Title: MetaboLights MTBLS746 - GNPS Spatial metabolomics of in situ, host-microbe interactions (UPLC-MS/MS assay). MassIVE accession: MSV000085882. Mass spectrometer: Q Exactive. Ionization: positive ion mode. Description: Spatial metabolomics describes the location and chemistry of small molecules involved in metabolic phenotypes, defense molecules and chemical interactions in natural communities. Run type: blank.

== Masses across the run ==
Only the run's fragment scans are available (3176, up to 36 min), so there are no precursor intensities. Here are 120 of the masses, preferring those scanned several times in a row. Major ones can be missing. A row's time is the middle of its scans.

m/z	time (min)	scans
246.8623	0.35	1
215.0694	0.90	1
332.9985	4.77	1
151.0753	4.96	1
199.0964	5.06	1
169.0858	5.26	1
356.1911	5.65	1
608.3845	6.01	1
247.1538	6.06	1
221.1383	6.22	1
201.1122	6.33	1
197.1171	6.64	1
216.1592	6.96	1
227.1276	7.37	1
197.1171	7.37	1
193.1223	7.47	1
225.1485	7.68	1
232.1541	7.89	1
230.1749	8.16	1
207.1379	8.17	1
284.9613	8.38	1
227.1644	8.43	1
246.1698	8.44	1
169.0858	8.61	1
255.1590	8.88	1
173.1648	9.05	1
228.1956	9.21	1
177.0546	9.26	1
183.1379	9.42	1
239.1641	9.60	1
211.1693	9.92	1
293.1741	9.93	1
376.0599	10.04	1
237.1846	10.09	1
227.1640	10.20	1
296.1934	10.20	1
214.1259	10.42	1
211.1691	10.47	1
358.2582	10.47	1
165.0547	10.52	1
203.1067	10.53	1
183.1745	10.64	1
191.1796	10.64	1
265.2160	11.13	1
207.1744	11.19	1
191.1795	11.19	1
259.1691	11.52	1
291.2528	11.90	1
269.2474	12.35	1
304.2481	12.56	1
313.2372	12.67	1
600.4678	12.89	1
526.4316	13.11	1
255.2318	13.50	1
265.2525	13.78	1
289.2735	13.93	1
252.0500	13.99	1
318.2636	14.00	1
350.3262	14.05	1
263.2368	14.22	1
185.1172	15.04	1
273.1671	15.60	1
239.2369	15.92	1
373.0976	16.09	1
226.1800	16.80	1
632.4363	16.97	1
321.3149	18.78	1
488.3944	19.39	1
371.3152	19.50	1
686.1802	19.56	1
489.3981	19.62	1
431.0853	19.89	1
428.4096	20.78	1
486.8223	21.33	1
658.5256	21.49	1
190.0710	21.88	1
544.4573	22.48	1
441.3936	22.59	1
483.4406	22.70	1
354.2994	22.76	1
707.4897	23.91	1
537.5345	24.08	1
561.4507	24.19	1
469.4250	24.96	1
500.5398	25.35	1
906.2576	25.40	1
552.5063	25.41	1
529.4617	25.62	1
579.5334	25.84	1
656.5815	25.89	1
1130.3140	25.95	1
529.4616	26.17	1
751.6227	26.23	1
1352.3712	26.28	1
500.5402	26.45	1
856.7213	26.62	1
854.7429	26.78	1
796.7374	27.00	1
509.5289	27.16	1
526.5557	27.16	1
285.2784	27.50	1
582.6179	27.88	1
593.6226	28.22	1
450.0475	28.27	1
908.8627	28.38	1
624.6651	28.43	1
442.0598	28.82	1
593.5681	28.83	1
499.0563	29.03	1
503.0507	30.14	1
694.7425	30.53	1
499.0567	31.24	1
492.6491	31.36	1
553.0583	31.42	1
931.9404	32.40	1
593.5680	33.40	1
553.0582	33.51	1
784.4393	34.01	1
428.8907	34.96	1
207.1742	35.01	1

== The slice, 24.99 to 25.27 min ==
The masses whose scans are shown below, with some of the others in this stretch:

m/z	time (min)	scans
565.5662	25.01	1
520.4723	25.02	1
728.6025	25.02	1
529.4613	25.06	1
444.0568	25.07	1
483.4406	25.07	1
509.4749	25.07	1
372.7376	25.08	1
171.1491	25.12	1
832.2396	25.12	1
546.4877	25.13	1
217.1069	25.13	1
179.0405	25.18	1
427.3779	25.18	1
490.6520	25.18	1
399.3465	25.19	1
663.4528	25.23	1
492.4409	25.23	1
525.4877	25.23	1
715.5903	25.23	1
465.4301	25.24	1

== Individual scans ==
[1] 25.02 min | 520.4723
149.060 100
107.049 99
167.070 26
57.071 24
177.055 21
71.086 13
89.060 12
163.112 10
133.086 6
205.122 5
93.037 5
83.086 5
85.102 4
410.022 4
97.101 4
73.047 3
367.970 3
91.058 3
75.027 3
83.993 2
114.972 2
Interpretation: [M+NH4]+ of C33H58O3; a weak lead is hexadecyl 3-(3,5-ditert-butyl-4-hydroxyphenyl)propanoate, CCCCCCCCCCCCCCCCOC(=O)CCc1cc(C(C)(C)C)c(O)c(C(C)(C)C)c1 or something close to it. Likely class: Fatty Acyls.
Candidates for C33H58O3 [M+NH4]+, with the chance of each:
- hexadecyl 3-(3,5-ditert-butyl-4-hydroxyphenyl)propanoate, CCCCCCCCCCCCCCCCOC(=O)CCc1cc(C(C)(C)C)c(O)c(C(C)(C)C)c1 (0.34)
- CCCCCCCCCCCCCCCCCCCCOC(=O)CCc1ccc(O)c(C(C)(C)C)c1 (in silico) (0.05)
- octadecyl 3-[4-hydroxy-3,5-di(propan-2-yl)phenyl]propanoate, CCCCCCCCCCCCCCCCCCOC(=O)CCc1cc(C(C)C)c(O)c(C(C)C)c1 (0.04)
- something else (0.57)
Fragment ions:
- m/z 57.071 C4H9+
- m/z 71.086 C5H11+
- m/z 83.086 C6H11+
- m/z 85.102 C6H13+
- m/z 107.049 C7H7O+
- m/z 149.060 C9H9O2+
- m/z 163.112 C11H15O+
- m/z 167.070 C9H11O3+
- m/z 205.122 C13H17O2+

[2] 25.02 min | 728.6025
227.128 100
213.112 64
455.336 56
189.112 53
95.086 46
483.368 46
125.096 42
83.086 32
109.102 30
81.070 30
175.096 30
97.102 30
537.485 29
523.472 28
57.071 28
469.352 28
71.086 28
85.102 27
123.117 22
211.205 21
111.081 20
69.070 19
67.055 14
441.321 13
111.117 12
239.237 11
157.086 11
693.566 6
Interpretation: C42H82NO8+; most likely C42H78O8 as [M+NH4]+. No structure assigned. Likely class: Glycerolipids.
Fragment ions:
- m/z 57.071 C4H9+
- m/z 67.055 C5H7+
- m/z 69.070 C5H9+
- m/z 71.086 C5H11+
- m/z 81.070 C6H9+
- m/z 83.086 C6H11+
- m/z 85.102 C6H13+
- m/z 95.086 C7H11+
- m/z 97.102 C7H13+
- m/z 109.102 C8H13+
- m/z 111.081 C7H11O+
- m/z 111.117 C8H15+
- m/z 123.117 C9H15+
- m/z 125.096 C8H13O+
- m/z 157.086 C8H13O3+
- m/z 175.096 C8H15O4+
- m/z 189.112 C9H17O4+
- m/z 213.112 C11H17O4+
- m/z 227.128 C12H19O4+
- m/z 239.237 C16H31O+
- m/z 441.321 C25H45O6+
- m/z 455.336 C26H47O6+
- m/z 469.352 C27H49O6+
- m/z 483.368 C28H51O6+
- m/z 523.472 C33H63O4+
- m/z 693.566 C42H77O7+ loss of H2O + NH3

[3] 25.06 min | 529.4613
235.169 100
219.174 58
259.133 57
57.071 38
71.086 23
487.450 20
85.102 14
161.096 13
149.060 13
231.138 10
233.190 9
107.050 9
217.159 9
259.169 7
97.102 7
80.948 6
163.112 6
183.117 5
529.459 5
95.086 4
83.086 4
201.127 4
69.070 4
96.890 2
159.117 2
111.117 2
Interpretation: Best ion formula, uncertain: C35H61O3+.
Fragment ions:
- m/z 57.071 C4H9+
- m/z 71.086 C5H11+
- m/z 83.086 C6H11+
- m/z 85.102 C6H13+
- m/z 95.086 C7H11+
- m/z 97.102 C7H13+
- m/z 107.050 C7H7O+
- m/z 149.060 C9H9O2+
- m/z 161.096 C11H13O+
- m/z 163.112 C11H15O+
- m/z 183.117 C14H15+
- m/z 217.159 C15H21O+
- m/z 219.174 C15H23O+
- m/z 231.138 C15H19O2+
- m/z 233.190 C16H25O+
- m/z 235.169 C15H23O2+
- m/z 259.169 C17H23O2+
- m/z 487.450 C33H59O2+ loss of C2H2O
- m/z 529.459 C35H61O3+ (precursor)

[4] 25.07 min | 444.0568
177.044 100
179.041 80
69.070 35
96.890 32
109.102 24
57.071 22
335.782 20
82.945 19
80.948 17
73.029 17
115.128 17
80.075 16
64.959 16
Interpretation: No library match. No confident formula. By mass alone: 109.102 C8H13+, 73.029 C3H5O2+, 69.070 C5H9+, 57.071 C4H9+.

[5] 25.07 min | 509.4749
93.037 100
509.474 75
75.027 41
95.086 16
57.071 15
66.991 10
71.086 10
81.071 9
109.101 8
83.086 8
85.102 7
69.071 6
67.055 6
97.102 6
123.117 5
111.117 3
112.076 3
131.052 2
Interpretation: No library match. Tentative formulas, best first: C33H65OS+ 0.51. If right, neutral C33H64OS, [M+H]+. If C33H65OS+: fragment formulas: 123.117 C9H15+, 109.101 C8H13+, 97.102 C7H13+, 95.086 C7H11+, 93.037 C3H9OS+, 85.102 C6H13+, 83.086 C6H11+, 81.071 C6H9+, 75.027 C3H7S+, 71.086 C5H11+, 69.071 C5H9+, 67.055 C5H7+, 57.071 C4H9+.

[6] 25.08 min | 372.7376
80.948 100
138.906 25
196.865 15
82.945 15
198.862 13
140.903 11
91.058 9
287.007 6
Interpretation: Reads as inorganic or metal-containing ion.

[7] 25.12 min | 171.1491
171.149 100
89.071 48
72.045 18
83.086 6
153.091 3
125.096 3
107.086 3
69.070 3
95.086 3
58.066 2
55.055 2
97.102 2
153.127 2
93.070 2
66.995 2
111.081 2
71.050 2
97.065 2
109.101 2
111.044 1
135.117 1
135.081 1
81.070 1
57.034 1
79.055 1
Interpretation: [M+H]+ of C9H18N2O; a weak lead is 3-Cyclohexyl-1,1-dimethylurea, CN(C)C(=O)NC1CCCCC1 or something close to it.
Candidates for C9H18N2O [M+H]+, with the chance of each:
- 3-Cyclohexyl-1,1-dimethylurea, CN(C)C(=O)NC1CCCCC1 (0.32)
- something else (0.68)
Fragment ions:
- m/z 55.055 C4H7+ loss of C5H12N2O
- m/z 58.066 C3H8N+ loss of C6H11NO
- m/z 69.070 C5H9+ loss of C4H10N2O
- m/z 72.045 C3H6NO+ loss of C6H13N
- m/z 83.086 C6H11+ loss of C3H8N2O
- m/z 89.071 C3H9N2O+ loss of C6H10
- m/z 93.070 C7H9+
- m/z 95.086 C7H11+ loss of C2H8N2O
- m/z 97.102 C7H13+ loss of C2H6N2O
- m/z 107.086 C8H11+
- m/z 125.096 C8H13O+ loss of CH6N2
- m/z 171.149 C9H19N2O+ (precursor)

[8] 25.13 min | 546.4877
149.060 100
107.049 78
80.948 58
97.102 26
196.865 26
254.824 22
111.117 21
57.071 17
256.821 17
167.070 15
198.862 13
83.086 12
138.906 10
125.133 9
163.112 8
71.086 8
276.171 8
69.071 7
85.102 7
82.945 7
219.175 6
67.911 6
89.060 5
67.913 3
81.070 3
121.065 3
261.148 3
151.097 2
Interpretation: Best ion formula, uncertain: C35H64NO3+.
Candidates for C35H60O3 [M+NH4]+, with the chance of each:
- CCCCCCCCCCCCCCCCC=COC(=O)CCc1cc(C(C)(C)C)c(O)c(C(C)(C)C)c1 (0.07)
- CCCCCCCCC=CCCCCCCCCOC(=O)CCc1cc(C(C)(C)C)c(O)c(C(C)(C)C)c1 (0.07)
- [(Z)-19-(2-hydroxyphenyl)nonadec-9-enyl] decanoate, CCCCCCCCCC(=O)OCCCCCCCCC=CCCCCCCCCCc1ccccc1O (0.06)
- something else (0.80)
Fragment ions:
- m/z 57.071 C4H9+
- m/z 69.071 C5H9+
- m/z 71.086 C5H11+
- m/z 83.086 C6H11+
- m/z 85.102 C6H13+
- m/z 97.102 C7H13+
- m/z 107.049 C7H7O+
- m/z 111.117 C8H15+
- m/z 125.133 C9H17+
- m/z 149.060 C9H9O2+
- m/z 163.112 C11H15O+
- m/z 167.070 C9H11O3+
- m/z 219.175 C15H23O+

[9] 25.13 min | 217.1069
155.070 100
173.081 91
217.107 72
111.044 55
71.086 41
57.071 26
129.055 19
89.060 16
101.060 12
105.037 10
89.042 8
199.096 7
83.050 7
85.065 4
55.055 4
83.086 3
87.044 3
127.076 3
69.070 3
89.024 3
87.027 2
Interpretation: The ion is C10H17O5+.
Fragment ions:
- m/z 57.071 C4H9+ loss of C6H8O5
- m/z 71.086 C5H11+ loss of C5H6O5
- m/z 83.050 C5H7O+ loss of C5H10O4
- m/z 89.060 C4H9O2+ loss of C6H8O3
- m/z 101.060 C5H9O2+ loss of C5H8O3
- m/z 111.044 C6H7O2+ loss of C4H10O3
- m/z 129.055 C6H9O3+ loss of C4H8O2
- m/z 155.070 C8H11O3+ loss of C2H6O2
- m/z 173.081 C8H13O4+ loss of C2H4O
- m/z 199.096 C10H15O4+ loss of H2O
- m/z 217.107 C10H17O5+ (precursor)

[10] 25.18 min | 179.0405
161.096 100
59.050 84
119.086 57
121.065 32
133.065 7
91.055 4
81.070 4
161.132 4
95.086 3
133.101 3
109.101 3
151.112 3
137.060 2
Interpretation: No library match. No confident formula.

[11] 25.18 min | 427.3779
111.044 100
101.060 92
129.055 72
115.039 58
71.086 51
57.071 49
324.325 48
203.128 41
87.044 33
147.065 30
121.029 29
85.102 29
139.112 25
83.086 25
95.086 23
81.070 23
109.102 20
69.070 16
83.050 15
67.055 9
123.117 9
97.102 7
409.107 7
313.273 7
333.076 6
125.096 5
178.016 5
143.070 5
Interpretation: C26H51O4+; most likely C26H50O4 as [M+H]+. No structure assigned. Likely class: Fatty Acyls.
Fragment ions:
- m/z 57.071 C4H9+
- m/z 67.055 C5H7+
- m/z 69.070 C5H9+
- m/z 71.086 C5H11+
- m/z 81.070 C6H9+
- m/z 83.050 C5H7O+
- m/z 83.086 C6H11+
- m/z 85.102 C6H13+
- m/z 87.044 C4H7O2+
- m/z 95.086 C7H11+
- m/z 97.102 C7H13+
- m/z 101.060 C5H9O2+
- m/z 109.102 C8H13+
- m/z 111.044 C6H7O2+
- m/z 115.039 C5H7O3+
- m/z 123.117 C9H15+
- m/z 125.096 C8H13O+
- m/z 129.055 C6H9O3+
- m/z 139.112 C9H15O+
- m/z 143.070 C7H11O3+
- m/z 147.065 C6H11O4+
- m/z 203.128 C10H19O4+

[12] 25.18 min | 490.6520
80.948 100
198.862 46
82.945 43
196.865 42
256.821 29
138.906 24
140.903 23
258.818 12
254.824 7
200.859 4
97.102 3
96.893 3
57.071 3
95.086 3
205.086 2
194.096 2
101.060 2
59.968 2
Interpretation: Reads as inorganic or metal-containing ion.

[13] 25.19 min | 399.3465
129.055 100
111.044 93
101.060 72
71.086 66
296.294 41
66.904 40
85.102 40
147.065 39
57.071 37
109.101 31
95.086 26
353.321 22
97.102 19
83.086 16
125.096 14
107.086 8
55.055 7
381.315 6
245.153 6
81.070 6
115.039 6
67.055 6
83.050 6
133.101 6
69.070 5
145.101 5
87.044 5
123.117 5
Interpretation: C24H47O4+; most likely C24H46O4 as [M+H]+. No structure assigned. Likely class: Fatty Acyls.
Candidates for C24H46O4 [M+H]+, with the chance of each:
- bis(7-methyloctyl) hexanedioate, CC(C)CCCCCCOC(=O)CCCCC(=O)OCCCCCCC(C)C (0.16)
- dinonyl hexanedioate, CCCCCCCCCOC(=O)CCCCC(=O)OCCCCCCCCC (0.03)
- something else (0.81)
Fragment ions:
- m/z 55.055 C4H7+
- m/z 57.071 C4H9+
- m/z 67.055 C5H7+
- m/z 69.070 C5H9+
- m/z 71.086 C5H11+
- m/z 81.070 C6H9+
- m/z 83.050 C5H7O+
- m/z 83.086 C6H11+
- m/z 85.102 C6H13+
- m/z 87.044 C4H7O2+
- m/z 95.086 C7H11+
- m/z 97.102 C7H13+
- m/z 101.060 C5H9O2+
- m/z 107.086 C8H11+
- m/z 109.101 C8H13+
- m/z 111.044 C6H7O2+
- m/z 115.039 C5H7O3+
- m/z 123.117 C9H15+
- m/z 125.096 C8H13O+
- m/z 129.055 C6H9O3+
- m/z 133.101 C10H13+
- m/z 145.101 C11H13+
- m/z 147.065 C6H11O4+

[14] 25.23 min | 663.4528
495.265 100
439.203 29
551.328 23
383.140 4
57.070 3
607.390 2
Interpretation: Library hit: Tris(2,4-di-tert-butylphenyl)phosphate; C42H63O4P; [M+H]+; CC(C)(C)c1ccc(OP(=O)(Oc2ccc(C(C)(C)C)cc2C(C)(C)C)Oc2ccc(C(C)(C)C)cc2C(C)(C)C)c(C(C)(C)C)c1. (Organic acids and derivatives / Organic phosphoric acids and derivatives).
Fragment ions:
- m/z 383.140 C22H24O4P+
- m/z 439.203 C26H32O4P+
- m/z 495.265 C30H40O4P+ loss of C12H24
- m/z 551.328 C34H48O4P+ loss of C8H16
- m/z 607.390 C38H56O4P+ loss of C4H8

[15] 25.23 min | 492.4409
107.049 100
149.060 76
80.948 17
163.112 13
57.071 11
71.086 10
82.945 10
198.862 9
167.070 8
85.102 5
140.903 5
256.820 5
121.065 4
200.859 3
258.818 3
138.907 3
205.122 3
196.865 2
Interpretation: C31H58NO3+; most likely C31H54O3 as [M+NH4]+. No structure assigned.
Candidates for C31H54O3 [M+NH4]+, with the chance of each:
- octadecyl 3-(3-tert-butyl-4-hydroxyphenyl)propanoate, CCCCCCCCCCCCCCCCCCOC(=O)CCc1ccc(O)c(C(C)(C)C)c1 (0.15)
- tetradecyl 3-(3,5-ditert-butyl-4-hydroxyphenyl)propanoate, CCCCCCCCCCCCCCOC(=O)CCc1cc(C(C)(C)C)c(O)c(C(C)(C)C)c1 (0.15)
- something else (0.70)
Fragment ions:
- m/z 57.071 C4H9+
- m/z 71.086 C5H11+
- m/z 85.102 C6H13+
- m/z 107.049 C7H7O+
- m/z 121.065 C8H9O+
- m/z 149.060 C9H9O2+
- m/z 163.112 C11H15O+
- m/z 167.070 C9H11O3+

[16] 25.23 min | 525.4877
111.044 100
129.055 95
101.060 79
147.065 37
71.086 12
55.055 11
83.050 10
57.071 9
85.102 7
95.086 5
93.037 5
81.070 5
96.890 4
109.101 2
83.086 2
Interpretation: Best ion formula, uncertain: C33H65O4+.
Fragment ions:
- m/z 55.055 C4H7+
- m/z 57.071 C4H9+
- m/z 71.086 C5H11+
- m/z 81.070 C6H9+
- m/z 83.050 C5H7O+
- m/z 85.102 C6H13+
- m/z 95.086 C7H11+
- m/z 101.060 C5H9O2+
- m/z 111.044 C6H7O2+
- m/z 129.055 C6H9O3+
- m/z 147.065 C6H11O4+

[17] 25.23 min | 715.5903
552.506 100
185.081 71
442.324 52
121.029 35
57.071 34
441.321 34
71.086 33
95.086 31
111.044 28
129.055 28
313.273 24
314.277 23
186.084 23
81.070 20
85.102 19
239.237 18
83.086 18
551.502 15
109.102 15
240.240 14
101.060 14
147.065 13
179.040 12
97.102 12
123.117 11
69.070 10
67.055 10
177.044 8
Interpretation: Best ion formula, uncertain: C41H80NO8+. The selected precursor is its M+1 isotope peak.

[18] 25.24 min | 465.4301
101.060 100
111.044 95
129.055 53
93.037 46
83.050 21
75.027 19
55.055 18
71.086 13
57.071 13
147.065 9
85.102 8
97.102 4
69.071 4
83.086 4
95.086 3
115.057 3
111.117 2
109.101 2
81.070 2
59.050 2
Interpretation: Best ion formula, uncertain: C30H57O3+.
Fragment ions:
- m/z 55.055 C4H7+
- m/z 57.071 C4H9+
- m/z 69.071 C5H9+
- m/z 71.086 C5H11+
- m/z 83.050 C5H7O+
- m/z 85.102 C6H13+
- m/z 97.102 C7H13+
- m/z 101.060 C5H9O2+
- m/z 111.044 C6H7O2+
- m/z 129.055 C6H9O3+

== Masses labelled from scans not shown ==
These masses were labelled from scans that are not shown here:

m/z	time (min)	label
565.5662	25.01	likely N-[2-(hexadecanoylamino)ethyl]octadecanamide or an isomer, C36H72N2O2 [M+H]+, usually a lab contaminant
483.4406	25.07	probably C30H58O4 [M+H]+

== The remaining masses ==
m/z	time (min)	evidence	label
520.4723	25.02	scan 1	tentatively hexadecyl 3-(3,5-ditert-butyl-4-hydroxyphenyl)propanoate or an isomer, C33H58O3 [M+NH4]+, usually a lab contaminant
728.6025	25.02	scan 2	probably C42H78O8 [M+NH4]+
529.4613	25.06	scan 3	tentatively C35H61O3+
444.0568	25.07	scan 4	unknown
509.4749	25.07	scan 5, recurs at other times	unknown (perhaps background, or a peak's tail)
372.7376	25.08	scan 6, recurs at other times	probably an inorganic or metal-containing ion (perhaps background, or a peak's tail)
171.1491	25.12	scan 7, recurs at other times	tentatively 3-Cyclohexyl-1,1-dimethylurea or an isomer, C9H18N2O [M+H]+ (perhaps background, or a peak's tail)
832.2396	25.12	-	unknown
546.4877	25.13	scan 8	tentatively C35H64NO3+
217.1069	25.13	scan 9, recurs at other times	C10H17O5+ (perhaps background, or a peak's tail)
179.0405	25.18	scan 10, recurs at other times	unknown (perhaps background, or a peak's tail)
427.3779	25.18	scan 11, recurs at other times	probably C26H50O4 [M+H]+ (perhaps background, or a peak's tail)
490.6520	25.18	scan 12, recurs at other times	probably an inorganic or metal-containing ion (perhaps background, or a peak's tail)
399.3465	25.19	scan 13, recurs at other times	probably C24H46O4 [M+H]+ (perhaps background, or a peak's tail)
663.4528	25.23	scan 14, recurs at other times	putatively Tris(2,4-di-tert-butylphenyl)phosphate, C42H63O4P [M+H]+, usually a lab contaminant (perhaps background, or a peak's tail)
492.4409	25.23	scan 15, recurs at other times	probably C31H54O3 [M+NH4]+ (perhaps background, or a peak's tail)
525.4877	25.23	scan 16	tentatively C33H65O4+
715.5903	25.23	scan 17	perhaps an isotope peak of C41H80NO8+
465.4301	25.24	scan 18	tentatively C30H57O3+